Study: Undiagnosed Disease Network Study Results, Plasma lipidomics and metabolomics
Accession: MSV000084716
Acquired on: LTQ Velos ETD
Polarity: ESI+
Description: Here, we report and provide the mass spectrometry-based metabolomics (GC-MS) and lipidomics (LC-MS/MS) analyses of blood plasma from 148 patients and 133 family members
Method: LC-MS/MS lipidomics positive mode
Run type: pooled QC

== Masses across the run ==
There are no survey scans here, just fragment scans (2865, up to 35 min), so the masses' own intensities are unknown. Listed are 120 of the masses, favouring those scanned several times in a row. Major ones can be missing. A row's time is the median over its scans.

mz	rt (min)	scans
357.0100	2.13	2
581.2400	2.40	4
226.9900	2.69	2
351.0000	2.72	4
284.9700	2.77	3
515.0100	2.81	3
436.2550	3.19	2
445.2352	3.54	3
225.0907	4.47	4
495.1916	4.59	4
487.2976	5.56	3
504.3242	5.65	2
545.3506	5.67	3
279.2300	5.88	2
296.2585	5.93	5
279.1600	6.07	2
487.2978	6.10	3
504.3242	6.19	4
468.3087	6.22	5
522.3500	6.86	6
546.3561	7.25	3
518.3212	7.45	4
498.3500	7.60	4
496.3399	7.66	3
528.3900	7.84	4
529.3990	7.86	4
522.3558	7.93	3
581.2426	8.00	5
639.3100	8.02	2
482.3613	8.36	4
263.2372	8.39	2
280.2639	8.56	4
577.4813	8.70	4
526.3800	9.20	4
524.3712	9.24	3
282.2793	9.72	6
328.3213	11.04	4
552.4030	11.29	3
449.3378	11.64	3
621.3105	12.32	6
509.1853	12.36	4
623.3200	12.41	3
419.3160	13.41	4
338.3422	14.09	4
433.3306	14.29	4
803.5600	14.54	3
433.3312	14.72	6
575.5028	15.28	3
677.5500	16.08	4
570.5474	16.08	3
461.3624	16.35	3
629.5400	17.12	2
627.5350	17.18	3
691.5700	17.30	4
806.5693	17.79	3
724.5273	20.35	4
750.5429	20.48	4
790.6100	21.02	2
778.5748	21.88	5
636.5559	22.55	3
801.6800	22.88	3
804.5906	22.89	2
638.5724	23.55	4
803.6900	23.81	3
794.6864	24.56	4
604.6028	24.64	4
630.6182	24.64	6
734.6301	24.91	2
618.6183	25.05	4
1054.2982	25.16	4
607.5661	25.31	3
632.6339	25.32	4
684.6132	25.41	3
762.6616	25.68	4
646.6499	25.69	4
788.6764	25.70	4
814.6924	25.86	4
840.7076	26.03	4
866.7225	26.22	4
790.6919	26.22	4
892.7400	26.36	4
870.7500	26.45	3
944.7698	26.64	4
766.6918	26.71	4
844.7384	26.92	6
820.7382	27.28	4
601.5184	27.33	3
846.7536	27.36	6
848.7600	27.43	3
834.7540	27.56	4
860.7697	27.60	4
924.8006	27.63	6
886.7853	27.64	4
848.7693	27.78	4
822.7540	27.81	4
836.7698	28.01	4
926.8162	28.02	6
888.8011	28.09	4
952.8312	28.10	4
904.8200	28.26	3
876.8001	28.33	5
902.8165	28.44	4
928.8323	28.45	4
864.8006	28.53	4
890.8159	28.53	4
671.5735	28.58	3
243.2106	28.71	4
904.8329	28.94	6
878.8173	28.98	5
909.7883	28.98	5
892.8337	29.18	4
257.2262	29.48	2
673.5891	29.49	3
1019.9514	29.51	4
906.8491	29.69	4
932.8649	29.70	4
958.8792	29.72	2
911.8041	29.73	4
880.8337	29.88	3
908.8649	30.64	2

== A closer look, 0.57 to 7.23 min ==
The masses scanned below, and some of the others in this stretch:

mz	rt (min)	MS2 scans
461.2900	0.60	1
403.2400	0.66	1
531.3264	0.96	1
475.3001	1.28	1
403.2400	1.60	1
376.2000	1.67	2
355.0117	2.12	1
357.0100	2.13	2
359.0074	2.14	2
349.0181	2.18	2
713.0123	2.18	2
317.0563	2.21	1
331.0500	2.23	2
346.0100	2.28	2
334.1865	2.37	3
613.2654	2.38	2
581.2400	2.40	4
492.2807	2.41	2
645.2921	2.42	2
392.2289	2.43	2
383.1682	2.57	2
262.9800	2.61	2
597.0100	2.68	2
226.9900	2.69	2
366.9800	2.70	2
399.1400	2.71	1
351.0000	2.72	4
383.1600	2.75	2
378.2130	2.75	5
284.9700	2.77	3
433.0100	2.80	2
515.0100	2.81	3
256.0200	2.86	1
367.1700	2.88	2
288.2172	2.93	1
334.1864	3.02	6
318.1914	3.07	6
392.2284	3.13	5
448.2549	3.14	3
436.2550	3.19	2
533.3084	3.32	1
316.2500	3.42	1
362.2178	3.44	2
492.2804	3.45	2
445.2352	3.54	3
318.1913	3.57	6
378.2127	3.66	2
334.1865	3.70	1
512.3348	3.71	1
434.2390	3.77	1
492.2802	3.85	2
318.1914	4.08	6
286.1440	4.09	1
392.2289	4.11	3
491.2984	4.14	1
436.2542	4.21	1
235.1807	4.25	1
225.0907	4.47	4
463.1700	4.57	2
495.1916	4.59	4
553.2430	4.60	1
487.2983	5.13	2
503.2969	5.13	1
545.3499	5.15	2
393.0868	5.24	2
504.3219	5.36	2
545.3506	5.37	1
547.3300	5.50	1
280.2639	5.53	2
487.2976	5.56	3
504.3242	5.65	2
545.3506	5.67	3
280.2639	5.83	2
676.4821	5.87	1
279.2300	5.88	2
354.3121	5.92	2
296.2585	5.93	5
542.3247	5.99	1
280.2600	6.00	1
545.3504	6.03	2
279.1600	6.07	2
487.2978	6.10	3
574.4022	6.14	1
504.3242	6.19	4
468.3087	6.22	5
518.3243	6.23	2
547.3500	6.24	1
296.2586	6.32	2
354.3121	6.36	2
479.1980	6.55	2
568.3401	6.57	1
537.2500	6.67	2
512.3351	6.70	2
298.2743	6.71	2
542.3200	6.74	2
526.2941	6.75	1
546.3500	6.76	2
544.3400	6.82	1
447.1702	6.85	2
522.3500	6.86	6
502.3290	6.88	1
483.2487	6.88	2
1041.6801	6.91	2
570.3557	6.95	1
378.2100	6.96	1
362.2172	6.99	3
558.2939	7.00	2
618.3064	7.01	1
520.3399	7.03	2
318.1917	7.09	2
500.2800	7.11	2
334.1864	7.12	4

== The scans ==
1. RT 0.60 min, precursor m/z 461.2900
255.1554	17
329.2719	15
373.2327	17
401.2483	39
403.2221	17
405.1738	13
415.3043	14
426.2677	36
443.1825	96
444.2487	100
Ion formula probably C27H41O6+. The call may need more than this one scan.

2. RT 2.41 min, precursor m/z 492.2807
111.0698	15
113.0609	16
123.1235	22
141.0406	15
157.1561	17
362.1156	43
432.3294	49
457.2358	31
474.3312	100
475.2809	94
Ion formula C23H42NO10+; adduct and structure open. This scan alone may not settle the call.

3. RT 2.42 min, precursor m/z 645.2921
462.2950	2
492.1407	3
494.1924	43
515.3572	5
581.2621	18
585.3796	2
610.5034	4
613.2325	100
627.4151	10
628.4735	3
Ion formula C35H41N4O8+; adduct and structure open. This scan alone may not settle the call.

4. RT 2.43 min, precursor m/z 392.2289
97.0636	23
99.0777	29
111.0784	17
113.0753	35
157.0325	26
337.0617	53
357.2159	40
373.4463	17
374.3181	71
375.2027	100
Ion formula probably C19H30N5O4+.

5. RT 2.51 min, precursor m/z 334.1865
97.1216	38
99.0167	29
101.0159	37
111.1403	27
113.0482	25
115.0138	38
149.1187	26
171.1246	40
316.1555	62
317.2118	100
Ion formula C15H28NO7+; adduct and structure open. This scan alone may not settle the call.

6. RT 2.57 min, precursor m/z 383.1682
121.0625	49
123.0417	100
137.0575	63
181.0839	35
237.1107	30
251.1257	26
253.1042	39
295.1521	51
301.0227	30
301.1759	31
Likely formula C17H28O8 ([M+Na]+, ion C17H28NaO8+). Confidence 0.81.
Peak assignments: 295.1521 C14H24NaO5+ (C3H4O3 lost) | 253.1042 C11H18NaO5+ | 251.1257 C12H20NaO4+ | 237.1107 C11H18NaO4+ | 181.0839 C8H14NaO3+ | 137.0575 C6H10NaO2+ | 123.0417 C5H8NaO2+ | 121.0625 C6H10NaO+

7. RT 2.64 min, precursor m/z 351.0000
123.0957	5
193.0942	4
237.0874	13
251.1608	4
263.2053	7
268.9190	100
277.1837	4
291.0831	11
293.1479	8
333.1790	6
Reads as salt cluster ion (C8H12O8Na5+). This scan alone may not settle the call. Confidence 0.85.

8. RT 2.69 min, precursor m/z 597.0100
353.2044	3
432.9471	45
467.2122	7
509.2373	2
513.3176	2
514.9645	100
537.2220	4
Reads as inorganic or metal-containing ion. Confidence 0.80.

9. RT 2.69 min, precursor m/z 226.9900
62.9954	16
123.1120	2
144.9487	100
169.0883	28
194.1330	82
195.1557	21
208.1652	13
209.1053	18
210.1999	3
Reads as inorganic or metal-containing ion. This scan alone may not settle the call. Confidence 0.76.

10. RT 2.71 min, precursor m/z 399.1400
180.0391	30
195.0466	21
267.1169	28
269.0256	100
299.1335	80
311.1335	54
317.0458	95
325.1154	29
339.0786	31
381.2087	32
No confident formula. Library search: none.

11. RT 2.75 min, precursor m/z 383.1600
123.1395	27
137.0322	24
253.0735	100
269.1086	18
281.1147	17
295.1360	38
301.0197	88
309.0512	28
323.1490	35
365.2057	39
Ion formula probably C21H23N2O5+.

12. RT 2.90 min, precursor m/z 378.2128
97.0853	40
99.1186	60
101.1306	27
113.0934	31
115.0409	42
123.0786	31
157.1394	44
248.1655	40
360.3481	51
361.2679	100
No confident formula. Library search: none.

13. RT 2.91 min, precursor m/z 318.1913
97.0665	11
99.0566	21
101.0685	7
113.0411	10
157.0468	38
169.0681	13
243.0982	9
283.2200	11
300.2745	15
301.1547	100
Ion formula C15H28NO6+; adduct and structure open. This scan alone may not settle the call.

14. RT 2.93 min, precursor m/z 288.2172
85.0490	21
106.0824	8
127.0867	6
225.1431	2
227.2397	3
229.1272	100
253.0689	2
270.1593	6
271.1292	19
Ion formula C15H30NO4+; adduct and structure open. This scan alone may not settle the call.

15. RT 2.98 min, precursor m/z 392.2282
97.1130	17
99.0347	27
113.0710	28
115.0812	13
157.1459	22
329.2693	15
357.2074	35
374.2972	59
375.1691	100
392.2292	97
Fragments with one fitting formula: 113.0710 C5H9N2O+. No confident formula. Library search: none.

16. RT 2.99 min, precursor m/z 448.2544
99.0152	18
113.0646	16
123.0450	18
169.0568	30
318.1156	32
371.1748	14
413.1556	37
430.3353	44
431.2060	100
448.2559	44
Fragments with one fitting formula: 123.0450 C7H7O2+. No confident formula. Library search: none.

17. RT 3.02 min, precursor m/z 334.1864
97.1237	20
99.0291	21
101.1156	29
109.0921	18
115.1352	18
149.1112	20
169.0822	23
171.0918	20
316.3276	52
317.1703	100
Ion formula C15H28NO7+; adduct and structure open. This scan alone may not settle the call.

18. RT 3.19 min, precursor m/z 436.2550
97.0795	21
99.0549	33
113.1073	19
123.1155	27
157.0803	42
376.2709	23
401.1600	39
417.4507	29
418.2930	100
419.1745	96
Ion formula probably C20H38NO9+. This scan alone may not settle the call.

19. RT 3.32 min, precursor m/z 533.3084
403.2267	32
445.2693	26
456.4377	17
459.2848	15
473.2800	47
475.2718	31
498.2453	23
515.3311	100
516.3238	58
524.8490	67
Ion formula probably C28H46NaO8+. This scan alone may not settle the call.

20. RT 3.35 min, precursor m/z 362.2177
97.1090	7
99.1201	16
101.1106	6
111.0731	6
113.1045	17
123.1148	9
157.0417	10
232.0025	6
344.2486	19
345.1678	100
Ion formula C17H32NO7+; adduct and structure open. This scan alone may not settle the call. Much of the strong signal is not assigned to this ion.

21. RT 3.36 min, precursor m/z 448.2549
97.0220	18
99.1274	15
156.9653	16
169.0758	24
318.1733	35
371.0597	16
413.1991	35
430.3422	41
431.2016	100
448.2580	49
Ion formula probably C21H38NO9+. This scan alone may not settle the call. Much of the strong signal is not assigned to this ion.

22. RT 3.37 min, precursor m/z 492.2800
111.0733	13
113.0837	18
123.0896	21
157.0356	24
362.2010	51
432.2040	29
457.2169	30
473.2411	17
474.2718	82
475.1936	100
Ion formula C23H42NO10+; adduct and structure open. This scan alone may not settle the call.

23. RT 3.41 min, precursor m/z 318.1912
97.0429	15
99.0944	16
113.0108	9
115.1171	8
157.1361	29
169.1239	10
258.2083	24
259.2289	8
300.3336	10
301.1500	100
Ion formula C15H28NO6+; adduct and structure open. This scan alone may not settle the call.

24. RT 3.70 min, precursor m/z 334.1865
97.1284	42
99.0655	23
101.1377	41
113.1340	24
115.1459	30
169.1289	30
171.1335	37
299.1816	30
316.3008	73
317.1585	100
Ion formula C15H28NO7+; adduct and structure open. This scan alone may not settle the call.

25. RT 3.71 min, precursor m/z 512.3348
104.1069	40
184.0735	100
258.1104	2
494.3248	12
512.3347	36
A weak lead: LPC 16:0;O, C24H50NO8P, [M+H]+. Confidence 0.99.
Peak assignments: 512.3347 C24H51NO8P+ (precursor) | 494.3248 C24H49NO7P+ (H2O lost) | 184.0735 C5H15NO4P+ | 104.1069 C5H14NO+

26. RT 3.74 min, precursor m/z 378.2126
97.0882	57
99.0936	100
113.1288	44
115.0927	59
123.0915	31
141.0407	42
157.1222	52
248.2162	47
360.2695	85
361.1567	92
Fragments with one fitting formula: 123.0915 C7H11N2+. No confident formula. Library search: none.

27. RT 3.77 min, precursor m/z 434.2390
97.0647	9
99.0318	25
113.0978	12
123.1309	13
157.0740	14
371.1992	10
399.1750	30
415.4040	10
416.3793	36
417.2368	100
Ion formula probably C20H36NO9+. This scan alone may not settle the call. Confidence 0.66.
Peak assignments: 417.2368 C20H35NO8+• | 97.0647 C6H9O+

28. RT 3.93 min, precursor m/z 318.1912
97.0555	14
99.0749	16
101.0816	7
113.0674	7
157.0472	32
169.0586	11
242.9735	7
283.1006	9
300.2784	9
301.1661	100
Ion formula probably C15H28NO6+. This scan alone may not settle the call. Confidence 0.74.
Peak assignments: 301.1661 C15H25O6+ (NH3 lost)

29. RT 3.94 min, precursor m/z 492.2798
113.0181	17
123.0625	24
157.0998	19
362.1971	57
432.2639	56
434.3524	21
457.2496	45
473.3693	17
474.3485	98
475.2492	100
Ion formula C23H42NO10+; adduct and structure open. This scan alone may not settle the call.

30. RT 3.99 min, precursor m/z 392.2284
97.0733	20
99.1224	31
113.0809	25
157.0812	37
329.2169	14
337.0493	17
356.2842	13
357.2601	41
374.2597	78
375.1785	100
Ion formula probably C18H34NO8+. This scan alone may not settle the call.

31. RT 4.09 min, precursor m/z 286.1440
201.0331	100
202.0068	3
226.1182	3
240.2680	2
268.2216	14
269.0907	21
Ion formula probably C17H20NO3+. This scan alone may not settle the call.

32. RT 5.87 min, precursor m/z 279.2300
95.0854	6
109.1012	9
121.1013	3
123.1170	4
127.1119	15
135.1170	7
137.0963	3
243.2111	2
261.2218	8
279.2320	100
Ion formula C18H31O2+; adduct and structure open. Confidence 1.00. Likely class: Fatty Acyls.
Peak assignments: 279.2320 C18H31O2+ (precursor) | 261.2218 C18H29O+ (H2O lost) | 243.2111 C18H27+ (2 H2O lost) | 137.0963 C9H13O+ | 135.1170 C10H15+ | 127.1119 C8H15O+ | 123.1170 C9H15+ | 121.1013 C9H13+ | 109.1012 C8H13+ | 95.0854 C7H11+

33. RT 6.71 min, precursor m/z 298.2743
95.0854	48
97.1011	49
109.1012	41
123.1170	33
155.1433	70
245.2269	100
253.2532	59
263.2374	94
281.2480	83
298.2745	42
Ion formula C18H36NO2+; adduct and structure open. Confidence 1.00. Likely class: Fatty Acyls.
Ranked candidates for C18H35NO2 [M+H]+: 13% CCCCCCCCCC(=O)CCCCCCCC(N)=O (in silico) | 3% 10-oxooctadecanamide, CCCCCCCCC(=O)CCCCCCCCC(N)=O | 84% none of these
Peak assignments: 298.2745 C18H36NO2+ (precursor) | 281.2480 C18H33O2+ (NH3 lost) | 263.2374 C18H31O+ (H2O + NH3 lost) | 253.2532 C17H33O+ (CH3NO lost) | 245.2269 C18H29+ (2 H2O + NH3 lost) | 155.1433 C10H19O+ | 123.1170 C9H15+ | 109.1012 C8H13+ | 97.1011 C7H13+ | 95.0854 C7H11+

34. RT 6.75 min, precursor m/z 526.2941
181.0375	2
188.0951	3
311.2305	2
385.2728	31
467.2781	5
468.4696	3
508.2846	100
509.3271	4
[M+H]+ of C30H35N7O2; a weak lead is Almonertinib, C=CC(=O)Nc1cc(Nc2nccc(-c3cn(C4CC4)c4ccccc34)n2)c(OC)cc1N(C)CCN(C)C or something close to it. This scan alone may not settle the call. Confidence 0.66.
Ranked candidates for C30H35N7O2 [M+H]+: 18% Almonertinib, C=CC(=O)Nc1cc(Nc2nccc(-c3cn(C4CC4)c4ccccc34)n2)c(OC)cc1N(C)CCN(C)C | 82% none of these
Peak assignments: 508.2846 C30H34N7O+ (H2O lost)

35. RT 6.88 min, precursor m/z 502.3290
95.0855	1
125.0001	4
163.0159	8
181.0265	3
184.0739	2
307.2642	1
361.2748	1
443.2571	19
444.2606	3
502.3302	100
Ion formula probably C26H49NO6P+. Confidence 0.88.
Peak assignments: 502.3302 C26H49NO6P+ (precursor) | 443.2571 C23H40O6P+ (C3H9N lost) | 361.2748 C23H37O3+ | 307.2642 C20H35O2+ | 184.0739 C5H15NO4P+ | 181.0265 C5H10O5P+ | 163.0159 C5H8O4P+ | 125.0001 C2H6O4P+ | 95.0855 C7H11+

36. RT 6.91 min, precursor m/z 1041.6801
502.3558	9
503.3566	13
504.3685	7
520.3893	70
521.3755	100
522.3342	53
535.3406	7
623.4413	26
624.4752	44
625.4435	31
Ion formula probably C52H101N2O14P2+. The selected precursor is its M+2 isotope peak.

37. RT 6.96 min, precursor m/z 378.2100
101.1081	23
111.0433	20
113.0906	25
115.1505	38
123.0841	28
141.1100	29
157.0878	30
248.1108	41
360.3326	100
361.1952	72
Ion formula probably C17H32NO8+. This scan alone may not settle the call.

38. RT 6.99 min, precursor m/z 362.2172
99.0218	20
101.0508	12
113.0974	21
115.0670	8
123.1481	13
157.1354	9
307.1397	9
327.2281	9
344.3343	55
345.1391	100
Ion formula C17H32NO7+; adduct and structure open. This scan alone may not settle the call.

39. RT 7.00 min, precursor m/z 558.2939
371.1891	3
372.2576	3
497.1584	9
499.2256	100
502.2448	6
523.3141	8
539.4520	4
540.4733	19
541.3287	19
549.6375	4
Ion formula probably C26H50KNO7P+. This ion alone may not settle the call.

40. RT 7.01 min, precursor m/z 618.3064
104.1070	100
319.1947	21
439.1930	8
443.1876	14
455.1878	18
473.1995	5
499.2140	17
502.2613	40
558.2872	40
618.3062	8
Mass differences fit C2H4O2 to 558.2872. Fragments with one fitting formula: 104.1070 C5H14NO+. Often a marker: 104.1070 (choline); isomers are possible. No confident formula. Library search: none.

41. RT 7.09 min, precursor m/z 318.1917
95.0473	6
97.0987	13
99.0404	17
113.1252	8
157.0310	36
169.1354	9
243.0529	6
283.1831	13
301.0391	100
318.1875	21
Ion formula C15H28NO6+; adduct and structure open. This scan alone may not settle the call. Much of the strong signal is not assigned to this ion.

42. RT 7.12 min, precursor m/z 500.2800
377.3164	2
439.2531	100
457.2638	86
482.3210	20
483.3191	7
Tentative formulas, best first: C32H38NO4+, score 0.30. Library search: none.

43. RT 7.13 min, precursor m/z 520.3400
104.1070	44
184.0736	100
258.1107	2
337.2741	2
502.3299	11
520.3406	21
Fragments are those of a lysophosphatidylcholine. Mass fits LPC 18:2, C26H50NO7P, as [M+H]+.
Peak assignments: 520.3406 C26H51NO7P+ (precursor) | 502.3299 C26H49NO6P+ (H2O lost) | 184.0736 C5H15NO4P+ | 104.1070 C5H14NO+

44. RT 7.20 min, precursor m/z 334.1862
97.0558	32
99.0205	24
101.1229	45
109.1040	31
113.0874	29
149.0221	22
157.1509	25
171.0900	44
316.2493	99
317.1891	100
Ion formula C15H28NO7+; adduct and structure open. This scan alone may not settle the call.

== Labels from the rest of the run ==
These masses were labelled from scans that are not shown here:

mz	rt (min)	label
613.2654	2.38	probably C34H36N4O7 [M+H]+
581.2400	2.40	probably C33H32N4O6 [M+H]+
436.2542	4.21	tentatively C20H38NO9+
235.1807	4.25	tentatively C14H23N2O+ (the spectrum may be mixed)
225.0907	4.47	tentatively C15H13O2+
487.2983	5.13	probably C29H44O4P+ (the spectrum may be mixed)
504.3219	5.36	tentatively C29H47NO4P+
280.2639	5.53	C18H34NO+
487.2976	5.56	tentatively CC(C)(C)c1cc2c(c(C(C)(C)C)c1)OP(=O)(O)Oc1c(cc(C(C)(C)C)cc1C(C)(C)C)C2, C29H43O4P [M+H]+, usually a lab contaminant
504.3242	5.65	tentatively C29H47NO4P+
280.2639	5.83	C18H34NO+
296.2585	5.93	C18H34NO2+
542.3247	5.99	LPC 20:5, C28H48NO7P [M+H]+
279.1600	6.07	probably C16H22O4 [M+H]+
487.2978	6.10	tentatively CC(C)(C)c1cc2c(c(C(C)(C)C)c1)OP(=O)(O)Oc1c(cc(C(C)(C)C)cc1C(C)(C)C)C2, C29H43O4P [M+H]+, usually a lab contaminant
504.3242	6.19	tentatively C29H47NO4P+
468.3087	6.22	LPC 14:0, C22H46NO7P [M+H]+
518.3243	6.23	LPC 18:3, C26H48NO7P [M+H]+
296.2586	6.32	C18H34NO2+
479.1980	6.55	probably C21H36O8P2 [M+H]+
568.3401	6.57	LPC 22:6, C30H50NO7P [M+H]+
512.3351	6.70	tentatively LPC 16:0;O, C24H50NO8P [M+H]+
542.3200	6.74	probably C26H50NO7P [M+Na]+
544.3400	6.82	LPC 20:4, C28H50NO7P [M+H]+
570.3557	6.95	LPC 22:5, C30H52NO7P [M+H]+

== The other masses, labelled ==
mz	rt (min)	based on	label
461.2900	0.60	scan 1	tentatively C27H41O6+
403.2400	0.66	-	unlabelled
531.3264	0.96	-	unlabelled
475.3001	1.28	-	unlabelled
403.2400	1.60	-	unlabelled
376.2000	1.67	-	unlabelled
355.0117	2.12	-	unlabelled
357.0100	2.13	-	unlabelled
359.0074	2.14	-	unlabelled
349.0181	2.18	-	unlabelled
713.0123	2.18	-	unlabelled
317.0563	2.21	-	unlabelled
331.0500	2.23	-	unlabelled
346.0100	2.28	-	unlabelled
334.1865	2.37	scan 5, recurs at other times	probably C15H28NO7+ (perhaps background, or a peak's tail)
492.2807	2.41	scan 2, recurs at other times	probably C23H42NO10+ (perhaps background, or a peak's tail)
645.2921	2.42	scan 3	probably C35H41N4O8+
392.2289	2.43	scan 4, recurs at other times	tentatively C19H30N5O4+ (perhaps background, or a peak's tail)
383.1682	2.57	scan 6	probably C17H28O8 [M+Na]+
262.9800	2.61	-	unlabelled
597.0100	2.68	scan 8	probably an inorganic or metal-containing ion
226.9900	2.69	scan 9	probably an inorganic or metal-containing ion
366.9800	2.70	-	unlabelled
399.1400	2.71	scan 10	unlabelled
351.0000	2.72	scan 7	probably a salt cluster ion
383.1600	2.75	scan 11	tentatively C21H23N2O5+
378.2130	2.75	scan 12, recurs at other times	unlabelled (perhaps background, or a peak's tail)
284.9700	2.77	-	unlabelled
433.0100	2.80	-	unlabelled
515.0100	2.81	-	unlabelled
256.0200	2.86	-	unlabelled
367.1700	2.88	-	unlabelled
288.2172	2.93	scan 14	probably C15H30NO4+
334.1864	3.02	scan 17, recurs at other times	probably C15H28NO7+ (perhaps background, or a peak's tail)
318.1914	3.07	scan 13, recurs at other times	probably C15H28NO6+ (perhaps background, or a peak's tail)
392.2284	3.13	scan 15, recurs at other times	unlabelled (perhaps background, or a peak's tail)
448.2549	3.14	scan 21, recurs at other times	tentatively C21H38NO9+ (the spectrum may be mixed) (perhaps background, or a peak's tail)
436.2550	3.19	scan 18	tentatively C20H38NO9+
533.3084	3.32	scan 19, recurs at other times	tentatively C28H46NaO8+ (perhaps background, or a peak's tail)
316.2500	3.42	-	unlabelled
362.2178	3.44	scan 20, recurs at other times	probably C17H32NO7+ (the spectrum may be mixed) (perhaps background, or a peak's tail)
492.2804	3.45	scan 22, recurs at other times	probably C23H42NO10+ (perhaps background, or a peak's tail)
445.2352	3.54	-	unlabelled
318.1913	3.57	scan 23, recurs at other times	probably C15H28NO6+ (perhaps background, or a peak's tail)
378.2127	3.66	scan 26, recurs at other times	unlabelled (perhaps background, or a peak's tail)
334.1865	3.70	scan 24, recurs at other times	probably C15H28NO7+ (perhaps background, or a peak's tail)
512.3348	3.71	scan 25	tentatively LPC 16:0;O, C24H50NO8P [M+H]+
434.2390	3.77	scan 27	tentatively C20H36NO9+
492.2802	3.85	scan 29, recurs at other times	probably C23H42NO10+ (perhaps background, or a peak's tail)
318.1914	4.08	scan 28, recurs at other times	tentatively C15H28NO6+ (perhaps background, or a peak's tail)
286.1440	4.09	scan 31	tentatively C17H20NO3+
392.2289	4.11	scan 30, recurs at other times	tentatively C18H34NO8+ (perhaps background, or a peak's tail)
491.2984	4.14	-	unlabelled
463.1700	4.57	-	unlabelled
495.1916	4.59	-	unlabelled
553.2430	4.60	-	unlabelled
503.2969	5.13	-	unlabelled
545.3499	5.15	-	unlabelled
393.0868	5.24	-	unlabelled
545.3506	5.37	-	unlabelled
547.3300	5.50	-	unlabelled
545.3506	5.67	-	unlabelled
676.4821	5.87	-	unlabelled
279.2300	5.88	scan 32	C18H31O2+
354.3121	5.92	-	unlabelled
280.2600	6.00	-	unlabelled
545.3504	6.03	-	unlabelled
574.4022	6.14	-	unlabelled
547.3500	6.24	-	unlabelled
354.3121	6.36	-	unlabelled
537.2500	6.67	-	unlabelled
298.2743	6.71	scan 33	C18H36NO2+
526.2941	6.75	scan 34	tentatively Almonertinib or an isomer, C30H35N7O2 [M+H]+
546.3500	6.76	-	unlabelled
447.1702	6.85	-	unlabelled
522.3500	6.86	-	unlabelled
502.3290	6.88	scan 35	tentatively C26H49NO6P+
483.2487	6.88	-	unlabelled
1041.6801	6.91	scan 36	perhaps an isotope peak of C52H101N2O14P2+
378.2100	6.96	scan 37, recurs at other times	tentatively C17H32NO8+ (perhaps background, or a peak's tail)
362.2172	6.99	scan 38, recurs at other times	probably C17H32NO7+ (perhaps background, or a peak's tail)
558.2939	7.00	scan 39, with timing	probably [M+K]+ of the molecule that gives 520.3399 (LPC 18:2)
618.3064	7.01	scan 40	unlabelled
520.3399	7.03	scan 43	LPC 18:2, C26H50NO7P [M+H]+
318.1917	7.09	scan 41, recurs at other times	probably C15H28NO6+ (the spectrum may be mixed) (perhaps background, or a peak's tail)
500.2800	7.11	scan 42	unlabelled
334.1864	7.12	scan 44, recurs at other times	probably C15H28NO7+ (perhaps background, or a peak's tail)

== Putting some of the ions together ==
- At 7.03 min, 2 masses probably come from one molecule, LPC 18:2 (C26H50NO7P): 520.3399 [M+H]+ and 558.2939 [M+K]+.